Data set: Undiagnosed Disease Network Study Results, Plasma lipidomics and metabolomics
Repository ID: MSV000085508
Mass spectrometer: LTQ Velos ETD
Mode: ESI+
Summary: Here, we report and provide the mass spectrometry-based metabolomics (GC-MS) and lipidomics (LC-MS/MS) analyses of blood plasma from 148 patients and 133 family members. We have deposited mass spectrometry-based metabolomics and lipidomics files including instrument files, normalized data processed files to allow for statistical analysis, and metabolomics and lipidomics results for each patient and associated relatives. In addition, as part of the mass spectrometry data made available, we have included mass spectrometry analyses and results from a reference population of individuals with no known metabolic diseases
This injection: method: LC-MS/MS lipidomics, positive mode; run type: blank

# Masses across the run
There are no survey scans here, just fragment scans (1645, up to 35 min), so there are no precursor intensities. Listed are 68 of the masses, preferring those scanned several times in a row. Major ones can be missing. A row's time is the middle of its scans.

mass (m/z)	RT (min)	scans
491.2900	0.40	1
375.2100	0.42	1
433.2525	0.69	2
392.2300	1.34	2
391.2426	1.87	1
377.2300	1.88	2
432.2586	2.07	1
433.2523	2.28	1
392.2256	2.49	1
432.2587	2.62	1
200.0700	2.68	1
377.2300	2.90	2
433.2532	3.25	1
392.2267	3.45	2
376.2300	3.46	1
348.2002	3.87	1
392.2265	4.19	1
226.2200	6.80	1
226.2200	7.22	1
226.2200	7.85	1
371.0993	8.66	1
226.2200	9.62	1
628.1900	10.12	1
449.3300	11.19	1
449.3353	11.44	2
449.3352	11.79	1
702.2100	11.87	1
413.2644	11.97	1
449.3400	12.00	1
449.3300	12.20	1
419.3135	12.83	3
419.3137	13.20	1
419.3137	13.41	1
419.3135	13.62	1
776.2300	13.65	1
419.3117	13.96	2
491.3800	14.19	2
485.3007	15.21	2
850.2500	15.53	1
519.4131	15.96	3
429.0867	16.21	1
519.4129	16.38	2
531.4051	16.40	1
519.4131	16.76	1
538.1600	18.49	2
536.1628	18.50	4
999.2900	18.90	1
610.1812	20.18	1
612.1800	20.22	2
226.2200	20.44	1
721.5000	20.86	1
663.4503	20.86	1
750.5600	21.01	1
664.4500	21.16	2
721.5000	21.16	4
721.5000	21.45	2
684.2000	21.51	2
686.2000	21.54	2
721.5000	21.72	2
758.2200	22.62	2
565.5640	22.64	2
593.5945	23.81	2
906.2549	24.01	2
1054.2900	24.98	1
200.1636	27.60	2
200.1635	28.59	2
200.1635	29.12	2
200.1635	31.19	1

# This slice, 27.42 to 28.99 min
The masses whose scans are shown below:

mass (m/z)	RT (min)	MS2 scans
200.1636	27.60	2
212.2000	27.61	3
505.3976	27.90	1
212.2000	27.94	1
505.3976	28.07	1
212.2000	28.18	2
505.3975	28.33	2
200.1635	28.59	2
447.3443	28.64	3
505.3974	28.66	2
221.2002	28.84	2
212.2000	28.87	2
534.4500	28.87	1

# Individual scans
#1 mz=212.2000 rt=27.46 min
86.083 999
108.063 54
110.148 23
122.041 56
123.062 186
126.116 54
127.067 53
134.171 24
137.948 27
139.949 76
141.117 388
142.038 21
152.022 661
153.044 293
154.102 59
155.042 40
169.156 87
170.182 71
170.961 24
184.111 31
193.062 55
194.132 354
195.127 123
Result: Best ion formula, uncertain: C13H26NO+. Much of the strong signal is not assigned to this ion.

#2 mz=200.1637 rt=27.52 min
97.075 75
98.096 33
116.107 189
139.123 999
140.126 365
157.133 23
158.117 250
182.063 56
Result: Best ion formula, uncertain: C11H22NO2+. This spectrum alone may not be enough to confirm it.

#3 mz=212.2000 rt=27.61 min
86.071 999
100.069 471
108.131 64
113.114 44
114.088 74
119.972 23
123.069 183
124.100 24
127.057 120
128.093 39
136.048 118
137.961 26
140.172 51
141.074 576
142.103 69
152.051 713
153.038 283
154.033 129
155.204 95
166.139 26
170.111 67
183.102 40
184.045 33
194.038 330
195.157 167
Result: Best ion formula, uncertain: C13H26NO+. Much of the strong signal is not assigned to this ion.

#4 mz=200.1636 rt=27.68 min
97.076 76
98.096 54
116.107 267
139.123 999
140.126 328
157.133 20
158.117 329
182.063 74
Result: Best ion formula, uncertain: C11H22NO2+. This spectrum alone may not be enough to confirm it.

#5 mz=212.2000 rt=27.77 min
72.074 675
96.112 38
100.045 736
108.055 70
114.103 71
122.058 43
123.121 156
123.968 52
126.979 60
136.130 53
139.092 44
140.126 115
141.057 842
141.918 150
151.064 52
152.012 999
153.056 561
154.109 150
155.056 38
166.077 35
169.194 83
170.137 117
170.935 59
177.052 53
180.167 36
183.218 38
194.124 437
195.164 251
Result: Best ion formula, uncertain: C13H26NO+. Much of the strong signal is not assigned to this ion.

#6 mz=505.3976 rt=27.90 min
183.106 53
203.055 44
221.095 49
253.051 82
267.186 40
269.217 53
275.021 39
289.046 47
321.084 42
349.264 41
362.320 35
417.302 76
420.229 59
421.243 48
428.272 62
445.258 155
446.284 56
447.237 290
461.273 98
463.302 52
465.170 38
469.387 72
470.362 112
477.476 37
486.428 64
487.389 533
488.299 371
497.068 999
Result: Mass differences fit H2O to 487.389, H2O + NH3 to 470.362. No formula scored well. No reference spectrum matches.

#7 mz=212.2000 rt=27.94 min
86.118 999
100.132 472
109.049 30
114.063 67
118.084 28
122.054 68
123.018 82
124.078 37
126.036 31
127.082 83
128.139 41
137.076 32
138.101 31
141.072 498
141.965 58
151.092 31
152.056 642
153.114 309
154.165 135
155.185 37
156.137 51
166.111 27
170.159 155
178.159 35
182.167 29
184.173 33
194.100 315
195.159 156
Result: Best ion formula, uncertain: C13H26NO+. Much of the strong signal is not assigned to this ion.

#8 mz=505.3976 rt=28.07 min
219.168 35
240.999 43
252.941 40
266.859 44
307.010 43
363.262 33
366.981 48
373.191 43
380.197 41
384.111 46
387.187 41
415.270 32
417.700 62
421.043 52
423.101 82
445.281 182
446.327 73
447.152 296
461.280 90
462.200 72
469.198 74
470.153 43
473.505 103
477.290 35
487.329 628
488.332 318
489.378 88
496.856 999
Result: Best ion formula, uncertain: C30H53N2O4+. A better scan would help confirm this. Much of the strong signal is not assigned to this ion.

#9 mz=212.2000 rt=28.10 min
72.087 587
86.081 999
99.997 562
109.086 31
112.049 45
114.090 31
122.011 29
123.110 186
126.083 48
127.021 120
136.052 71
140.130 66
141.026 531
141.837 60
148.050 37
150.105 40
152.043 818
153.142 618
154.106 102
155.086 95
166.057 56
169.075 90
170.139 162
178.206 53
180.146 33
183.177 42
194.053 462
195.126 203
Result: Best ion formula, uncertain: C13H26NO+. Much of the strong signal is not assigned to this ion.

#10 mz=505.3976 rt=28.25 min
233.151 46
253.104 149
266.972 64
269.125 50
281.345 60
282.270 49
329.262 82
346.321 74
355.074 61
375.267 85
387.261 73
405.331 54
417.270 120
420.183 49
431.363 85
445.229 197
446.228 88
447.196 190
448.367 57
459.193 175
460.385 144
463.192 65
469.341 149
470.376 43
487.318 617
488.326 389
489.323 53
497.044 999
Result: Best ion formula, uncertain: C30H53N2O4+. A better scan would help confirm this. Much of the strong signal is not assigned to this ion.

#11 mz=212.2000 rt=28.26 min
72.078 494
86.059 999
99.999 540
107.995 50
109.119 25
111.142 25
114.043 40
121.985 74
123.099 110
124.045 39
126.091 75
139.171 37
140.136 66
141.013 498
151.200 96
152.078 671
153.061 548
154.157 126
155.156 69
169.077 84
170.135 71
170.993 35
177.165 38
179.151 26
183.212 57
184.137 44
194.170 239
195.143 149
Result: Best ion formula, uncertain: C13H26NO+. Much of the strong signal is not assigned to this ion.

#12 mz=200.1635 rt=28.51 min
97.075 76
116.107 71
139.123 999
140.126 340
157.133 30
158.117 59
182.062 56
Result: Best ion formula, uncertain: C11H22NO2+. This spectrum alone may not be enough to confirm it.

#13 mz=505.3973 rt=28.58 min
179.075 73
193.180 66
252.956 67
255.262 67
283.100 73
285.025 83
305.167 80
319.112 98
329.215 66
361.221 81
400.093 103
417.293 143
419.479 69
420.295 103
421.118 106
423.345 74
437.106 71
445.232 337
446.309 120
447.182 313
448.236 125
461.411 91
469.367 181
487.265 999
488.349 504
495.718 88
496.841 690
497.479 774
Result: Best ion formula, uncertain: C30H53N2O4+. A better scan would help confirm this. Much of the strong signal is not assigned to this ion.

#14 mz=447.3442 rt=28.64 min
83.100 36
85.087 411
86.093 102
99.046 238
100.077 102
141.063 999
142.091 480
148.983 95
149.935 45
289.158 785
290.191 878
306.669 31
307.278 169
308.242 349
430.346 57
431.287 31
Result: Best ion formula, uncertain: C28H47O4+. A better scan would help confirm this. Much of the strong signal is not assigned to this ion.

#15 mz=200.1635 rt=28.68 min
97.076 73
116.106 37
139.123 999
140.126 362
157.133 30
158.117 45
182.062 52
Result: Best ion formula, uncertain: C11H22NO2+. This spectrum alone may not be enough to confirm it.

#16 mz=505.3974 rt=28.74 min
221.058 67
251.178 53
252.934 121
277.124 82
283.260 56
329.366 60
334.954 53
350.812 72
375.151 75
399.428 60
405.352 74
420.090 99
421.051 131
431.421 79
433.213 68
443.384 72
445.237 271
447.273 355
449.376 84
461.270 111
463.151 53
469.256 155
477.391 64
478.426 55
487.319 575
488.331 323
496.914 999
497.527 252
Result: Best ion formula, uncertain: C30H53N2O4+. A better scan would help confirm this. Much of the strong signal is not assigned to this ion.

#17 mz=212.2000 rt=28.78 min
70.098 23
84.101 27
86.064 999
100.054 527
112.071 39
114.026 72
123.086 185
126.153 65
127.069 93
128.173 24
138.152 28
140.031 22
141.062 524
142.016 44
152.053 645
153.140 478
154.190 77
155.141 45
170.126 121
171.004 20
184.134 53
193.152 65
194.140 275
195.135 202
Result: Best ion formula, uncertain: C13H26NO+. Much of the strong signal is not assigned to this ion.

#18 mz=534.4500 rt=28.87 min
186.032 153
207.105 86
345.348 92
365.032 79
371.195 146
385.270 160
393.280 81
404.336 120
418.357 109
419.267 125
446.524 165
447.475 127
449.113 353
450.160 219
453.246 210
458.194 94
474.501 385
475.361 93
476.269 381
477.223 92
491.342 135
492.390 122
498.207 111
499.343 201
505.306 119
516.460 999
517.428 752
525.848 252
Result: Best ion formula, uncertain: C33H60NO4+. Much of the strong signal is not assigned to this ion.

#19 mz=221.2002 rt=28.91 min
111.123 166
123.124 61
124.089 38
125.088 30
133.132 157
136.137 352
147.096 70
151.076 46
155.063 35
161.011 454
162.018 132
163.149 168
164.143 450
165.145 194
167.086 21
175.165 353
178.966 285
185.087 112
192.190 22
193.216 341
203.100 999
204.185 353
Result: Fragments with one fitting formula: 164.143 C11H18N+, 163.149 C12H19+. No formula scored well. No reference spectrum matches.

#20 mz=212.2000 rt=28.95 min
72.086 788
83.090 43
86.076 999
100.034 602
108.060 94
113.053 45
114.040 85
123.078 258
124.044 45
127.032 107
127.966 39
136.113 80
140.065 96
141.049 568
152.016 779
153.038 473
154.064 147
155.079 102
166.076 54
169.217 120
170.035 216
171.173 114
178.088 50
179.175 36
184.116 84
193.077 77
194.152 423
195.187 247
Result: Best ion formula, uncertain: C13H26NO+. A better scan would help confirm this. Much of the strong signal is not assigned to this ion.

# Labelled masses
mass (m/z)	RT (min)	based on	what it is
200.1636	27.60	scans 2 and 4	tentatively C11H22NO2+
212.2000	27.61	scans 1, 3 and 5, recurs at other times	tentatively C13H26NO+ (the spectrum may be mixed) (perhaps background, or a peak's tail)
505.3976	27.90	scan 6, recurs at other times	unknown (perhaps background, or a peak's tail)
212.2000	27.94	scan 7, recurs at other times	tentatively C13H26NO+ (the spectrum may be mixed) (perhaps background, or a peak's tail)
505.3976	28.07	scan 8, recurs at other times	tentatively C30H53N2O4+ (the spectrum may be mixed) (perhaps background, or a peak's tail)
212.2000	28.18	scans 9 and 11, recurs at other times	tentatively C13H26NO+ (the spectrum may be mixed) (perhaps background, or a peak's tail)
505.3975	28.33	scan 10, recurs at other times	tentatively C30H53N2O4+ (the spectrum may be mixed) (perhaps background, or a peak's tail)
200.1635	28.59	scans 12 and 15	tentatively C11H22NO2+
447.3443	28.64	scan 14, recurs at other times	tentatively C28H47O4+ (the spectrum may be mixed) (perhaps background, or a peak's tail)
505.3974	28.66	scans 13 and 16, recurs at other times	tentatively C30H53N2O4+ (the spectrum may be mixed) (perhaps background, or a peak's tail)
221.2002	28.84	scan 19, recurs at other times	unknown (perhaps background, or a peak's tail)
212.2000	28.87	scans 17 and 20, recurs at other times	tentatively C13H26NO+ (the spectrum may be mixed) (perhaps background, or a peak's tail)
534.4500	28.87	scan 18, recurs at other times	tentatively C33H60NO4+ (the spectrum may be mixed) (perhaps background, or a peak's tail)